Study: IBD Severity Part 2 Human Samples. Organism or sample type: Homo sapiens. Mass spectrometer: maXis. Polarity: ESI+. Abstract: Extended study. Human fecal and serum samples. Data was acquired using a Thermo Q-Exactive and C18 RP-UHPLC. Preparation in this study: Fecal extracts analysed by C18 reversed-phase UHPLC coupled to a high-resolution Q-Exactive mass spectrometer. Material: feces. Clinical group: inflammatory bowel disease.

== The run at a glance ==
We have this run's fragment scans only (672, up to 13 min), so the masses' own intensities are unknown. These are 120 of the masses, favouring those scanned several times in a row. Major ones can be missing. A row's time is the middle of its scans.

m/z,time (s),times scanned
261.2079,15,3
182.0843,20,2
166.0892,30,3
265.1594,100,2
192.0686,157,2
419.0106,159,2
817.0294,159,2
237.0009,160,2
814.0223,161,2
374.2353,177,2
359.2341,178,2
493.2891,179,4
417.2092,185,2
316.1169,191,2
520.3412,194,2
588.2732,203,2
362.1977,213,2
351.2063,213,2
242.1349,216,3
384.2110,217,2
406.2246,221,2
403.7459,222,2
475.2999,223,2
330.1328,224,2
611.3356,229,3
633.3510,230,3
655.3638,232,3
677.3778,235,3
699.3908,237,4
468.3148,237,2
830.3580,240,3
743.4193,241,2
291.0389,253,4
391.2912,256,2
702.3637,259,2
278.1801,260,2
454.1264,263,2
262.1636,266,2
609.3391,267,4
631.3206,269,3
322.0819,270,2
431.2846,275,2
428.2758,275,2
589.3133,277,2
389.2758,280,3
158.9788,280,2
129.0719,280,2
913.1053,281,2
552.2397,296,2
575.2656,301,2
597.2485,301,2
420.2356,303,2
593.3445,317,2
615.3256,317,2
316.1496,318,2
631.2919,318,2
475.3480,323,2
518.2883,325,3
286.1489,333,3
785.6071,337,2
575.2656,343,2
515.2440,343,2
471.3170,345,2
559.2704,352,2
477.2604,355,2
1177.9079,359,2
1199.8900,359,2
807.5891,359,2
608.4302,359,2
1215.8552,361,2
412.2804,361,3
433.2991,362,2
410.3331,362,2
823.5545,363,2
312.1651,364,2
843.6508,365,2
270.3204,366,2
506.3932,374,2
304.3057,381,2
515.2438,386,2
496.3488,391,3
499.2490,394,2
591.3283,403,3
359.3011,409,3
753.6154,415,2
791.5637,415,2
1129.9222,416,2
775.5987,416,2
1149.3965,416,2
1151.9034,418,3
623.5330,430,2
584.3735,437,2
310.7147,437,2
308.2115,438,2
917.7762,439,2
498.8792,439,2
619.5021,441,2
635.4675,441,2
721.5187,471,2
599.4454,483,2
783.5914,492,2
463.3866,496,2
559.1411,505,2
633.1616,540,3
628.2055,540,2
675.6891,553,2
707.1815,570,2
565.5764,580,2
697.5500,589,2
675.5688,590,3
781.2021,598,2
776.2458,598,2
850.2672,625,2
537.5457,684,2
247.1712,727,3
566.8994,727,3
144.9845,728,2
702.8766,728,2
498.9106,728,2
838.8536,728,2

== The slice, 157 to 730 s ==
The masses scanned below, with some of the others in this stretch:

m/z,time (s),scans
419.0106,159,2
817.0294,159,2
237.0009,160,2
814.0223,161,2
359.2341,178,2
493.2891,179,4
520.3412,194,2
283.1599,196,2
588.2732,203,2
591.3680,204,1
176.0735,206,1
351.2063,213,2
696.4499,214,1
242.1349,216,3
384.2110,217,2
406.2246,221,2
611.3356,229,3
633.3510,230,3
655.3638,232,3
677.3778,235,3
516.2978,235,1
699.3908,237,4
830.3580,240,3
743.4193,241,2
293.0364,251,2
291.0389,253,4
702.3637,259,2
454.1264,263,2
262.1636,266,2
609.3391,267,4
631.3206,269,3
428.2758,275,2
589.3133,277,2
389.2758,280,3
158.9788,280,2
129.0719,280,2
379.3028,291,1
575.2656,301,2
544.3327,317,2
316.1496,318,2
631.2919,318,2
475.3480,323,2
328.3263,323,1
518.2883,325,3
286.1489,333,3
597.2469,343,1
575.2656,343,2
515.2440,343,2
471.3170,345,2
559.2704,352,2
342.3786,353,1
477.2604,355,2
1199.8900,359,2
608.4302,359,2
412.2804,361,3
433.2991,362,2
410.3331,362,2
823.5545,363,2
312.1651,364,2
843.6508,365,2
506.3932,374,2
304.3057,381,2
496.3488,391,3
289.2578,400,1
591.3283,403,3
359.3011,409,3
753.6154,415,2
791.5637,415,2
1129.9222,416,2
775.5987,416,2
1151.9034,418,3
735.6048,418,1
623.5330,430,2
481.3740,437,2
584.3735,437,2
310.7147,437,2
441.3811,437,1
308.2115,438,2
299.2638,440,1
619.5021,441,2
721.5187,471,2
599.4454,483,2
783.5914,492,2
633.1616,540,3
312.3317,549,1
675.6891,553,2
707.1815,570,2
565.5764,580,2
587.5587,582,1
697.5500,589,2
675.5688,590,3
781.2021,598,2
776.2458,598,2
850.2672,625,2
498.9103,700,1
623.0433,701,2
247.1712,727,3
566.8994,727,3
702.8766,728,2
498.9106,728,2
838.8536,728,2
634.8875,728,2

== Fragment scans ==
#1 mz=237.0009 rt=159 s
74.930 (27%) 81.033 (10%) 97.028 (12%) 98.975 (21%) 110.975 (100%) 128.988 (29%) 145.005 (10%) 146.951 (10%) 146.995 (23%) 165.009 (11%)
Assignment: Likely inorganic or metal-containing ion.

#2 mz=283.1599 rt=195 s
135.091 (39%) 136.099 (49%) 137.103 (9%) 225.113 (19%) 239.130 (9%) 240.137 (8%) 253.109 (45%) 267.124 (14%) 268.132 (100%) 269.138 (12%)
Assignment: Best ion formula, uncertain: C16H19N4O+.
Annotated peaks:
  267.124 = C15H15N4O+
  253.109 = C14H13N4O+
  239.130 = C14H15N4+
  225.113 = C13H13N4+
  135.091 = C8H11N2+

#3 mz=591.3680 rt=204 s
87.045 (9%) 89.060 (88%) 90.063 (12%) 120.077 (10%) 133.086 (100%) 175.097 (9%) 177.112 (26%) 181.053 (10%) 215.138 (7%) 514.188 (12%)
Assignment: [M+H]+ of C26H54O14, probably HO-PEG13-OH, OCCOCCOCCOCCOCCOCCOCCOCCOCCOCCOCCOCCOCCO. This scan alone may not settle the call.
Structure candidates for C26H54O14 [M+H]+, most likely first:
  HO-PEG13-OH, OCCOCCOCCOCCOCCOCCOCCOCCOCCOCCOCCOCCOCCO 75%
  none of these 25%
Annotated peaks:
  177.112 = C8H17O4+ from *CCOCCOCCOCCO
  175.097 = C8H15O4+
  133.086 = C6H13O3+ from *CCOCCOCCO
  89.060 = C4H9O2+ from *CCOCCO
  87.045 = C4H7O2+

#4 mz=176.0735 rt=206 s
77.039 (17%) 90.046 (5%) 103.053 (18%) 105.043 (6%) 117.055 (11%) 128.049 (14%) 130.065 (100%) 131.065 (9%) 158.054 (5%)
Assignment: Tentatively Indole-3-acetic acid, O=C(O)Cc1c[nH]c2ccccc12 (C10H9NO2, [M+H]+). Likely class: Indoles and derivatives.
Structure candidates for C10H9NO2 [M+H]+, most likely first:
  Indole-3-acetic acid, O=C(O)Cc1c[nH]c2ccccc12 69%
  none of these 31%
Annotated peaks:
  130.065 = C9H8N+
  128.049 = C9H6N+
  103.053 = C8H7+
  77.039 = C6H5+

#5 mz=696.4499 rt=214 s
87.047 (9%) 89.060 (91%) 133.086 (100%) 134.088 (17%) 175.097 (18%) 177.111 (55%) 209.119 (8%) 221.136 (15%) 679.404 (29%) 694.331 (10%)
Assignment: Tentatively HO-PEG15-OH, OCCOCCOCCOCCOCCOCCOCCOCCOCCOCCOCCOCCOCCOCCOCCO (C30H62O16, [M+NH4]+). Likely class: Organooxygen compounds.
Structure candidates for C30H62O16 [M+NH4]+, most likely first:
  HO-PEG15-OH, OCCOCCOCCOCCOCCOCCOCCOCCOCCOCCOCCOCCOCCOCCOCCO 60%
  none of these 40%
Annotated peaks:
  679.404 = C30H63O16+
  221.136 = C10H21O5+
  177.111 = C8H17O4+
  175.097 = C8H15O4+
  133.086 = C6H13O3+
  89.060 = C4H9O2+

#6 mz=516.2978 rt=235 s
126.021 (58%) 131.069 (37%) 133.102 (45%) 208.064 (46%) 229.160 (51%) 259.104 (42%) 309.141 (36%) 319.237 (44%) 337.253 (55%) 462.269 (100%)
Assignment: Best ion formula, uncertain: C26H46NO7S+. Likely class: Steroids and steroid derivatives.
Structure candidates for C26H45NO7S [M+H]+, most likely first:
  CC(CCC(=O)NCCS(=O)(=O)O)C1CCC2C3(O)CCC4CC(O)CCC4(C)C3CC(O)C12C 20%
  CC(CCC(=O)NCCS(=O)(=O)O)C1CCC2C3CC(O)C4CC(O)CCC4(C)C3CC(O)C12C 5%
  none of these 75%
Annotated peaks:
  462.269 = C26H40NO4S+
  319.237 = C24H31+
  208.064 = C7H14NO4S+
  133.102 = C7H17S+
  131.069 = C6H11O3+
  126.021 = C2H8NO3S+

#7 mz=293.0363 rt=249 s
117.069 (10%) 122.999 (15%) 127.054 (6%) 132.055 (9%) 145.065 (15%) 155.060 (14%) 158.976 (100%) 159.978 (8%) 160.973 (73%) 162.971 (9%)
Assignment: Probably not a sample metabolite as such: calcium adduct ion, CaC15H11NO3+.

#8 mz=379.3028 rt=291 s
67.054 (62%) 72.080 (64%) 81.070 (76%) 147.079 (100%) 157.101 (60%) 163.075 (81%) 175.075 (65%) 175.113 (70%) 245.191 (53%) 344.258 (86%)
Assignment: Best ion formula, uncertain: C22H39N2O3+.
Annotated peaks:
  344.258 = C22H34NO2+
  245.191 = C17H25O+
  175.113 = C12H15O+
  175.075 = C11H11O2+
  163.075 = C10H11O2+
  157.101 = C12H13+
  147.079 = C10H11O+
  81.070 = C6H9+
  72.080 = C4H10N+
  67.054 = C5H7+

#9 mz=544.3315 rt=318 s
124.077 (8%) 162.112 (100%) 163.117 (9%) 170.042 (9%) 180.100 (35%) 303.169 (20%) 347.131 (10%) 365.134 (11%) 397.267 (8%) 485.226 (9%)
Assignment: C31H46NO7+; most likely C31H45NO7 as [M+H]+. No structure assigned. Likely class: Steroids and steroid derivatives. This scan alone may not settle the call.
Structure candidates for C31H45NO7 [M+H]+, most likely first:
  CC(CCC(=O)Nc1ccc(O)c(C(=O)O)c1)C1CCC2C3C(O)CC4CC(O)CCC4(C)C3CC(O)C12C (in silico) 15%
  none of these 85%
Annotated peaks:
  397.267 = C26H37O3+
  180.100 = C10H14NO2+
  170.042 = C7H8NO4+
  162.112 = C7H16NO3+

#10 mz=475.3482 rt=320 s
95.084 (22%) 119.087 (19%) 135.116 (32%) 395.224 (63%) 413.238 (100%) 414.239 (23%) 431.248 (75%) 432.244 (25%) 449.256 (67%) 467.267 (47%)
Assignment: Best ion formula, uncertain: C29H47O5+. This spectrum alone may not be enough to confirm it. Much of the strong signal is not assigned to this ion.

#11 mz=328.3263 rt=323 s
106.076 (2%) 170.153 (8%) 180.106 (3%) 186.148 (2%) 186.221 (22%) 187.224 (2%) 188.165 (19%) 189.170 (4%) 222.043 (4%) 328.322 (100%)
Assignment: C20H42NO2+; most likely C20H42NO2 as [M]+. No structure assigned.
Structure candidates for C20H41NO2 [M]+, most likely first:
  8-[decyl(dimethyl)azaniumyl]octanoate, CCCCCCCCCC[N+](C)(C)CCCCCCCC(=O)[O-] 18%
  none of these 82%
Annotated peaks:
  328.322 = C20H42NO2+ (precursor)
  188.165 = C10H22NO2+
  186.221 = C12H28N+
  186.148 = C10H20NO2+
  170.153 = C10H20NO+

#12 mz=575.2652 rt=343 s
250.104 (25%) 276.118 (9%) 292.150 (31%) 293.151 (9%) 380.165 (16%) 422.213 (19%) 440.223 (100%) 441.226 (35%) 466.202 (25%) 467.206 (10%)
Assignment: para-Hydroxyatorvastatin, CC(C)c1c(C(=O)Nc2ccc(O)cc2)c(-c2ccccc2)c(-c2ccc(F)cc2)n1CCC(O)CC(O)CC(=O)O or a close isomer (C33H35FN2O6, [M+H]+). Likely class: Pyrroles.
Annotated peaks:
  276.118 = C19H15FN+

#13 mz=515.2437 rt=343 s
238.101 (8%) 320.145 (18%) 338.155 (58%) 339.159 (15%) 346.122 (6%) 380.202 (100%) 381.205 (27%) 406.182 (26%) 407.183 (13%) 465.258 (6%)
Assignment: C31H32FN2O4+; most likely C31H31FN2O4 as [M+H]+. No structure assigned.
Structure candidates for C31H31FN2O4 [M+H]+, most likely first:
  CC(C)c1c(C(=O)Nc2ccc(O)cc2)c(-c2ccccc2)c(-c2ccc(F)cc2)n1CCCCC(=O)O (in silico) 16%
  none of these 84%
Annotated peaks:
  346.122 = C22H17FNO2+
  238.101 = C16H13FN+

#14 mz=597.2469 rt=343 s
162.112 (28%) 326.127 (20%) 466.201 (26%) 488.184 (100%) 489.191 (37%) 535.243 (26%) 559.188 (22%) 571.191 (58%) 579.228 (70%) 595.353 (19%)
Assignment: Comes out with scan 12, and the two masses fit one molecule, C33H35FN2O6, as [M+H]+ there and [M+Na]+ here. From this scan alone: Tentatively ortho-Hydroxyatorvastatin, CC(C)c1c(C(=O)Nc2ccccc2O)c(-c2ccccc2)c(-c2ccc(F)cc2)n1CCC(O)CC(O)CC(=O)O (C33H35FN2O6, [M+Na]+). Likely class: Pyrroles. This ion alone may not settle the call.
Annotated peaks:
  579.228 = C33H33FN2NaO5+
  162.112 = C7H16NO3+

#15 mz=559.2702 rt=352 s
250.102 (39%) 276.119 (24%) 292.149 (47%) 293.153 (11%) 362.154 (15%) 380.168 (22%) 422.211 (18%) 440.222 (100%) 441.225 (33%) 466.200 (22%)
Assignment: C33H36FN2O5+; most likely C33H35FN2O5 as [M+H]+. No structure assigned. Likely class: Pyrroles.
Annotated peaks:
  292.149 = C20H19FN+
  250.102 = C17H13FN+

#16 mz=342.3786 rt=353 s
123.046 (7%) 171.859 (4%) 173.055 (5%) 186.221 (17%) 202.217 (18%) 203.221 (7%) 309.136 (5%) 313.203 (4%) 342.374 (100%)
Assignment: Best ion formula, uncertain: C22H48NO+.
Annotated peaks:
  342.374 = C22H48NO+ (precursor)
  202.217 = C12H28NO+
  186.221 = C12H28N+

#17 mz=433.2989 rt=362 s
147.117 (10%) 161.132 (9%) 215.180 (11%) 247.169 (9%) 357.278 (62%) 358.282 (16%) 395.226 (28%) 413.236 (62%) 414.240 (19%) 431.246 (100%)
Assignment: Best ion formula, uncertain: C26H41O5+. Much of the strong signal is not assigned to this ion.

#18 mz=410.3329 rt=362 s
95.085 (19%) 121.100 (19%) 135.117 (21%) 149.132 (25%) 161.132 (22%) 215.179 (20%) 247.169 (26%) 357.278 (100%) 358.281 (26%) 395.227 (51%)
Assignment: [M+NH4]+ of C24H40O4; probably Deoxycholic acid, CC(CCC(=O)O)C1CCC2C3CCC4CC(O)CCC4(C)C3CC(O)C12C or a near isomer. Likely class: Steroids and steroid derivatives. This scan alone may not settle the call.
Structure candidates for C24H40O4 [M+NH4]+, most likely first:
  Deoxycholic acid, CC(CCC(=O)O)C1CCC2C3CCC4CC(O)CCC4(C)C3CC(O)C12C 10%
  Hyodeoxycholic acid, CC(CCC(=O)O)C1CCC2C3CC(O)C4CC(O)CCC4(C)C3CCC12C 7%
  CC1CCC2(C)C(C1)CC(O)C1C3CCC(C(C)CCC(=O)O)C3C(O)CC12 7%
  CC(CCC(=O)O)C1CCC2C3CCC4CCC(O)C(O)C4(C)C3CCC12C 6%
  CC(CCC(=O)O)C1CCC2C3CCC4CC(O)CCC4(C)C3C(O)CC12C 6%
  none of these 64%
Annotated peaks:
  357.278 = C24H37O2+
  215.179 = C16H23+
  161.132 = C12H17+
  149.132 = C11H17+
  135.117 = C10H15+
  121.100 = C9H13+
  95.085 = C7H11+

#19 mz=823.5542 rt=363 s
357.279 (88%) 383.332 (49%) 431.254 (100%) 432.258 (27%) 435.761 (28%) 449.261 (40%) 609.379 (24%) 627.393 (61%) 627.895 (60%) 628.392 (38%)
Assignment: Best ion formula, uncertain: C48H80KO8+. This ion alone may not settle the call.
Annotated peaks:
  627.393 = C36H60KO6+
  609.379 = C32H58KO8+
  383.332 = C27H43O+
  357.279 = C24H37O2+

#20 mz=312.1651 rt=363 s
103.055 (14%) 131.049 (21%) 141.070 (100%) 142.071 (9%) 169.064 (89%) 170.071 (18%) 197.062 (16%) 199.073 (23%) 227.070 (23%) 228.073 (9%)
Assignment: Best ion formula, uncertain: C16H26NO3S+.
Annotated peaks:
  227.070 = C11H15O3S+
  197.062 = C10H13O2S+
  169.064 = C12H9O+
  141.070 = C11H9+
  131.049 = C9H7O+

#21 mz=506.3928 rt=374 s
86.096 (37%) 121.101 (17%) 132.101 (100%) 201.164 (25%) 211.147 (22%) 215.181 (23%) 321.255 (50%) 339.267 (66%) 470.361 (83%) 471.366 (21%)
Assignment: [M+H]+ of C30H51NO5; probably leucinodeoxycholic acid, CC(C)CC(NC(=O)CCC(C)C1CCC2C3CCC4CC(O)CCC4(C)C3CC(O)C12C)C(=O)O or a near isomer. Likely class: Steroids and steroid derivatives.
Annotated peaks:
  470.361 = C30H48NO3+
  211.147 = C16H19+
  201.164 = C15H21+
  132.101 = C6H14NO2+
  121.101 = C9H13+
  86.096 = C5H12N+

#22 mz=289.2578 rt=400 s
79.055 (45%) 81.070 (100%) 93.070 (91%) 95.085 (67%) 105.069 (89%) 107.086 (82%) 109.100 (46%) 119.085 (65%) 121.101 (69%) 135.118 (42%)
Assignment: Best ion formula, uncertain: C20H33O+.
Annotated peaks:
  135.118 = C10H15+
  121.101 = C9H13+
  119.085 = C9H11+
  109.100 = C8H13+
  107.086 = C8H11+
  105.069 = C8H9+
  95.085 = C7H11+
  93.070 = C7H9+
  81.070 = C6H9+
  79.055 = C6H7+

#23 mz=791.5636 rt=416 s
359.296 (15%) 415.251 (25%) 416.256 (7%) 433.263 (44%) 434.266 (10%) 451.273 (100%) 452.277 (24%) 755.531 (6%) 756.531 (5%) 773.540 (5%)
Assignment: Composition C48H80KO6+; not identified further. This ion alone may not settle the call. Much of the strong signal is not assigned to this ion.

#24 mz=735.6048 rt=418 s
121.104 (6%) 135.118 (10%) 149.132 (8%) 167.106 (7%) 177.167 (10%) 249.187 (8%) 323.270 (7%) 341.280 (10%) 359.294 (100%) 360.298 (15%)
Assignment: [M+H]+ of C48H78O5; a weak lead is CC(CCC(=O)OC1CCC2(C)C(CCC3C2CCC2(C)C(C(C)CCC(=O)O)CCC32)C1)C1CCC2C3CCC4CC(O)CCC4(C)C3CCC12C or something close to it.
Structure candidates for C48H78O5 [M+H]+, most likely first:
  CC(CCC(=O)OC1CCC2(C)C(CCC3C2CCC2(C)C(C(C)CCC(=O)O)CCC32)C1)C1CCC2C3CCC4CC(O)CCC4(C)C3CCC12C 25%
  CC(CCC(=O)OC(=O)CCC(C)C1CCC2C3CCC4CC(O)CCC4(C)C3CCC12C)C1CCC2C3CCC4CC(O)CCC4(C)C3CCC12C 4%
  none of these 71%
Annotated peaks:
  359.294 = C24H39O2+
  341.280 = C24H37O+
  323.270 = C24H35+
  167.106 = C10H15O2+
  149.132 = C11H17+
  135.118 = C10H15+

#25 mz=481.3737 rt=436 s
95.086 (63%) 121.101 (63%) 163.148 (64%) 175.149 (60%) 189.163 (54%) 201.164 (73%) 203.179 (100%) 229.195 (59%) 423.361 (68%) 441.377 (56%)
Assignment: C30H50NaO3+; most likely C30H50O3 as [M+Na]+. No structure assigned.
Annotated peaks:
  229.195 = C17H25+
  203.179 = C15H23+
  201.164 = C15H21+
  189.163 = C14H21+
  163.148 = C12H19+
  121.101 = C9H13+
  95.086 = C7H11+

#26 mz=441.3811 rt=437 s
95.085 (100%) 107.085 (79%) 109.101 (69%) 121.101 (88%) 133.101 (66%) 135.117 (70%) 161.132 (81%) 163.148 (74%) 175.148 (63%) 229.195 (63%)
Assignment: Comes out with scan 25, and the two masses fit one molecule, C30H50O3, as [M+Na]+ there and [M+H-H2O]+ here. That would make the ion C30H49O2+.
Structure candidates, most likely first:
  Soyaspongenol C, CC1(C)C=CC2(C)CCC3(C)C(=CCC4C5(C)CCC(O)C(C)(CO)C5CCC43C)C2C1 as [M+H]+ 29%
  soyasapogenol B, CC1(C)CC(O)C2(C)CCC3(C)C(=CCC4C5(C)CCC(O)C(C)(CO)C5CCC43C)C2C1 as [M+H-H2O]+ 8%
  CC1C(=O)CCC2C1(C)CCC1C2(C)CCC2(C)C3CC(C)(CO)CCC3(CO)CCC12C as [M+H-H2O]+ 3%
  none of these 60%
Annotated peaks:
  229.195 = C17H25+
  175.148 = C13H19+
  163.148 = C12H19+
  161.132 = C12H17+
  135.117 = C10H15+
  133.101 = C10H13+
  121.101 = C9H13+
  109.101 = C8H13+
  107.085 = C8H11+
  95.085 = C7H11+

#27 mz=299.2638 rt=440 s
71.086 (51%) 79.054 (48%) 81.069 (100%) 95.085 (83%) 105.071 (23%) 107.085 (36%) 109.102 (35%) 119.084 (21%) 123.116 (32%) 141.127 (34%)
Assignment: A weak lead: FA 18:1;O, C18H34O3, [M+H]+.
Annotated peaks:
  141.127 = C9H17O+
  123.116 = C9H15+
  119.084 = C9H11+
  109.102 = C8H13+
  107.085 = C8H11+
  105.071 = C8H9+
  95.085 = C7H11+
  81.069 = C6H9+
  79.054 = C6H7+
  71.086 = C5H11+

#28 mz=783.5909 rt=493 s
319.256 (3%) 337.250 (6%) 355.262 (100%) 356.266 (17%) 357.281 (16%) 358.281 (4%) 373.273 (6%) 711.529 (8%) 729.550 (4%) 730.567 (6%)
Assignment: Best ion formula, uncertain: C48H79O8+.
Structure candidates for C48H78O8 [M+H]+, most likely first:
  CC(CCC(=O)O)C1CCC2C3C(O)CC4CC(OC(=O)CCC(C)C5CCC6C7C(O)CC8CC(O)CCC8(C)C7CC(O)C56C)CCC4(C)C3CCC12C 25%
  CC(CCC(=O)OC(=O)CCC(C)C1CCC2C3C(O)CC4CC(O)CCC4(C)C3CC(O)C12C)C1CCC2C3C(O)CC4CC(O)CCC4(C)C3CCC12C 16%
  CC(CCC(=O)OC1CCC2(C)C(C1)CC(O)C1C2CC(O)C2(C)C(C(C)CCC(=O)O)CCC12)C1CCC2C3C(O)CC4CC(O)CCC4(C)C3CCC12C 12%
  CC(CCC(=O)OC1CCC2(C)C(C1)CC(O)C1C2CC(O)C2(C)C(C(C)CCC(=O)O)CCC12)C1CCC2C3CCC4CC(O)CCC4(C)C3CC(O)C12C 5%
  none of these 42%
Annotated peaks:
  729.550 = C48H73O5+
  711.529 = C48H71O4+
  373.273 = C24H37O3+
  357.281 = C24H37O2+
  355.262 = C24H35O2+
  337.250 = C24H33O+

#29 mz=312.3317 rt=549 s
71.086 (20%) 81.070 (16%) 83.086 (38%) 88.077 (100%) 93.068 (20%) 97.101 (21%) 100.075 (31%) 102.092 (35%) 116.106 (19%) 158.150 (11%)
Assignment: C20H42NO+; most likely C20H41NO as [M+H]+. No structure assigned.
Structure candidates for C20H41NO [M+H]+, most likely first:
  Icosanamide, CCCCCCCCCCCCCCCCCCCC(N)=O 17%
  none of these 83%
Annotated peaks:
  116.106 = C6H14NO+
  102.092 = C5H12NO+
  100.075 = C5H10NO+
  97.101 = C7H13+
  93.068 = C7H9+
  88.077 = C4H10NO+
  83.086 = C6H11+
  81.070 = C6H9+
  71.086 = C5H11+

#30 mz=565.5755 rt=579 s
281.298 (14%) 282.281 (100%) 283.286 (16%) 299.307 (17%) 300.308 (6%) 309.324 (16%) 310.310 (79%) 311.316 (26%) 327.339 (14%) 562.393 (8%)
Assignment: Composition C36H73N2O2+; not identified further. Likely class: Fatty Acyls.
Annotated peaks:
  327.339 = C20H43N2O+
  310.310 = C20H40NO+
  309.324 = C20H41N2+
  299.307 = C18H39N2O+

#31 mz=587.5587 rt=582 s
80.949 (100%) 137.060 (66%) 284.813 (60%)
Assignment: Likely inorganic or metal-containing ion. This scan alone may not settle the call.

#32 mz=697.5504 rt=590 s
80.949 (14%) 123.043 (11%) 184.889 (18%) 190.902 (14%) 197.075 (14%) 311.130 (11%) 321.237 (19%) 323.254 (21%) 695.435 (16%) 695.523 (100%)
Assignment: Likely inorganic or metal-containing ion.

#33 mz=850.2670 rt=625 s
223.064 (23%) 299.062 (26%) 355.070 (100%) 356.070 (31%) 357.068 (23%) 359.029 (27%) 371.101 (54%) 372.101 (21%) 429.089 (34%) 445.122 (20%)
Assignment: Likely siloxane background ion.

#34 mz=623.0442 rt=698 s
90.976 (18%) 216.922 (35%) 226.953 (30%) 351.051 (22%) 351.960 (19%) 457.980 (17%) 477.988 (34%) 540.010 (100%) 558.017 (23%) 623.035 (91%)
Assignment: Likely inorganic or metal-containing ion. This scan alone may not settle the call.

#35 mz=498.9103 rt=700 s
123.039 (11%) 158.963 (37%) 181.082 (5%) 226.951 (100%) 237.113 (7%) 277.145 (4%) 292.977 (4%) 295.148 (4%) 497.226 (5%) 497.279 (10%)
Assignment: Likely inorganic or metal-containing ion. This scan alone may not settle the call.

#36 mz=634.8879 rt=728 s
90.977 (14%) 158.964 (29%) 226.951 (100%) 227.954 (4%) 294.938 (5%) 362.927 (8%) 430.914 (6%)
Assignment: Likely inorganic or metal-containing ion.

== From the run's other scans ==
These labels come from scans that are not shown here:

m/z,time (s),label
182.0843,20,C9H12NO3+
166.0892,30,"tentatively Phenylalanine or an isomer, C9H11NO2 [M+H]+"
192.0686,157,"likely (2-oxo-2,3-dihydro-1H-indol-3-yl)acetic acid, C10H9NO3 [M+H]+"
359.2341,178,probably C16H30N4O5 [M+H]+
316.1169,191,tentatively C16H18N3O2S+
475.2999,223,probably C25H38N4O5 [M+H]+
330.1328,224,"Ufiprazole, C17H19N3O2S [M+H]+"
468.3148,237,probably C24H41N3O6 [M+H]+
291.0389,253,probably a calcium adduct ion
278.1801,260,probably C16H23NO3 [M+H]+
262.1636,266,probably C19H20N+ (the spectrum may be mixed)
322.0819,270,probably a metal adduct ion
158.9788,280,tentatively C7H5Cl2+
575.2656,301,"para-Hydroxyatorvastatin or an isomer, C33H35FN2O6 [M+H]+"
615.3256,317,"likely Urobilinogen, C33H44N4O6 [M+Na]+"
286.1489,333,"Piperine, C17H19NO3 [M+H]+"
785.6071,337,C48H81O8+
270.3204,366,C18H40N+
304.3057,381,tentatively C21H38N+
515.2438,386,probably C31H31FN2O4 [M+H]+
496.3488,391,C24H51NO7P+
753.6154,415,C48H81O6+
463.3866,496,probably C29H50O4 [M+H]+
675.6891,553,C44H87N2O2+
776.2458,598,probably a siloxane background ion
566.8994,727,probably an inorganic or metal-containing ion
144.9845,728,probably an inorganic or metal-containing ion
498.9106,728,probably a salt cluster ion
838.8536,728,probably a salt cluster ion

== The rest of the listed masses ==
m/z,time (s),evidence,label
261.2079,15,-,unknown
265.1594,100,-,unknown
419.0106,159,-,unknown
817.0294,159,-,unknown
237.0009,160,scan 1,probably an inorganic or metal-containing ion
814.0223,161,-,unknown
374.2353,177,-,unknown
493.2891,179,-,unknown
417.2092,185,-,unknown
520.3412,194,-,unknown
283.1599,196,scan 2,tentatively C16H19N4O+
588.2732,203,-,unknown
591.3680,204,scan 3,"likely HO-PEG13-OH, C26H54O14 [M+H]+, usually a lab contaminant"
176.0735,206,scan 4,"tentatively Indole-3-acetic acid, C10H9NO2 [M+H]+"
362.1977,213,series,"likely an ethoxylated polymer, in a series with steps of C2H4O"
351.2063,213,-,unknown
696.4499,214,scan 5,"tentatively HO-PEG15-OH, C30H62O16 [M+NH4]+, usually a lab contaminant"
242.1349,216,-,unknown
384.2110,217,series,"likely an ethoxylated polymer, in a series with steps of C2H4O"
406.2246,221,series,"likely an ethoxylated polymer, in a series with steps of C2H4O"
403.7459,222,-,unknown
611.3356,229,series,"likely an ethoxylated polymer, in a series with steps of C2H4O"
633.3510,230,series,"likely an ethoxylated polymer, in a series with steps of C2H4O"
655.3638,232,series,"likely an ethoxylated polymer, in a series with steps of C2H4O"
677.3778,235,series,"likely an ethoxylated polymer, in a series with steps of C2H4O"
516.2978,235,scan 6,tentatively C26H46NO7S+
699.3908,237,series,"likely an ethoxylated polymer, in a series with steps of C2H4O"
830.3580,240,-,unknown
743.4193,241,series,"likely an ethoxylated polymer, in a series with steps of C2H4O"
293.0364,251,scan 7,probably a calcium adduct ion
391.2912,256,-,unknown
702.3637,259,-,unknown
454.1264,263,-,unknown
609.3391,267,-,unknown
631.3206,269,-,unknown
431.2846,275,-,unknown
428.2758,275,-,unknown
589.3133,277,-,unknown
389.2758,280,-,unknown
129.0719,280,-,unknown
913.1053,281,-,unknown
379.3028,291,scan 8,tentatively C22H39N2O3+
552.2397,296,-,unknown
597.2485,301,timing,probably [M+Na]+ of the molecule that gives 575.2656 (para-Hydroxyatorvastatin or an isomer)
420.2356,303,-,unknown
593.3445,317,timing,probably [M+H]+ of the molecule that gives 615.3256 (likely Urobilinogen)
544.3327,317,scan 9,probably C31H45NO7 [M+H]+
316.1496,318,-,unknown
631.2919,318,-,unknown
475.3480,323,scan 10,tentatively C29H47O5+ (the spectrum may be mixed)
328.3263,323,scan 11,probably C20H42NO2 [M]+
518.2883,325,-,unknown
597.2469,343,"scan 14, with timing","tentatively ortho-Hydroxyatorvastatin, C33H35FN2O6 [M+Na]+, though it may just be [M+Na]+ of the molecule that gives 575.2656 (para-Hydroxyatorvastatin or an isomer)"
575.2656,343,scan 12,"para-Hydroxyatorvastatin or an isomer, C33H35FN2O6 [M+H]+"
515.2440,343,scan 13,probably C31H31FN2O4 [M+H]+
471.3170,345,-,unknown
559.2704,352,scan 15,probably C33H35FN2O5 [M+H]+
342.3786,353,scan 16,tentatively C22H48NO+
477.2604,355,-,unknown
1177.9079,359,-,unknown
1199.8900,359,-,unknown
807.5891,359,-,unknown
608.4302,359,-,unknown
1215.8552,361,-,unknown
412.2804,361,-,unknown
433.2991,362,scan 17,tentatively C26H41O5+ (the spectrum may be mixed)
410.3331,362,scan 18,"likely Deoxycholic acid or an isomer, C24H40O4 [M+NH4]+"
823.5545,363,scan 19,tentatively C48H80KO8+
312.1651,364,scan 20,tentatively C16H26NO3S+
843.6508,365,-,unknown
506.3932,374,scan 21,"likely leucinodeoxycholic acid or an isomer, C30H51NO5 [M+H]+"
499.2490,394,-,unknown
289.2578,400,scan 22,tentatively C20H33O+
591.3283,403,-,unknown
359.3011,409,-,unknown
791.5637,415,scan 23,probably C48H80KO6+ (the spectrum may be mixed)
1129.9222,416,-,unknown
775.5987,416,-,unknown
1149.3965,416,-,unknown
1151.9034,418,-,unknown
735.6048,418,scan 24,"tentatively CC(CCC(=O)OC1CCC2(C)C(CCC3C2CCC2(C)C(C(C)CCC(=O)O)CCC32)C1)C1CCC2C3CCC4CC(O)CCC4(C)C3CCC12C or an isomer, C48H78O5 [M+H]+"
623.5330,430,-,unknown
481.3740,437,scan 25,probably C30H50O3 [M+Na]+
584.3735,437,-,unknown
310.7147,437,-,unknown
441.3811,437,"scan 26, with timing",probably [M+H-H2O]+ of the molecule that gives 481.3740 (C30H50O3)
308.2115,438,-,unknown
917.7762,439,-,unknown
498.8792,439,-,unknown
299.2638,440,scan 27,"tentatively FA 18:1;O, C18H34O3 [M+H]+"
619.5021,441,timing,probably [2M+Na]+ of the molecule that gives 299.2638 (tentatively FA 18:1;O)
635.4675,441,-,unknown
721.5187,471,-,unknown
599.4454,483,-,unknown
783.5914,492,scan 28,tentatively C48H79O8+
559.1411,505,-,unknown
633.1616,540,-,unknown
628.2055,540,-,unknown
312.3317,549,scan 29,probably C20H41NO [M+H]+
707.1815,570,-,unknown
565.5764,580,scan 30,C36H73N2O2+
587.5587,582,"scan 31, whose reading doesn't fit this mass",unknown
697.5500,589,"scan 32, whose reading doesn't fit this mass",unknown
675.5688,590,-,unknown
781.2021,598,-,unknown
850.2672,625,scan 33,probably a siloxane background ion
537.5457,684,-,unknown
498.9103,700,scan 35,probably an inorganic or metal-containing ion
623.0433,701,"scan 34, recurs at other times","probably an inorganic or metal-containing ion (perhaps background, or a peak's tail)"
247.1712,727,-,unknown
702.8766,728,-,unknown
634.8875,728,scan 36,probably an inorganic or metal-containing ion

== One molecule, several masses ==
- At 301 s, 2 masses probably come from one molecule, para-Hydroxyatorvastatin or an isomer (C33H35FN2O6): 575.2656 [M+H]+ and 597.2485 [M+Na]+.
- At 317 s, 2 masses probably come from one molecule, likely Urobilinogen (C33H44N4O6): 615.3256 [M+Na]+ and 593.3445 [M+H]+.
- At 437 s, 2 masses probably come from one molecule, C30H50O3: 481.3740 [M+Na]+ and 441.3811 [M+H-H2O]+.
- At 440 s, 2 masses probably come from one molecule, tentatively FA 18:1;O (C18H34O3): 299.2638 [M+H]+ and 619.5021 [2M+Na]+.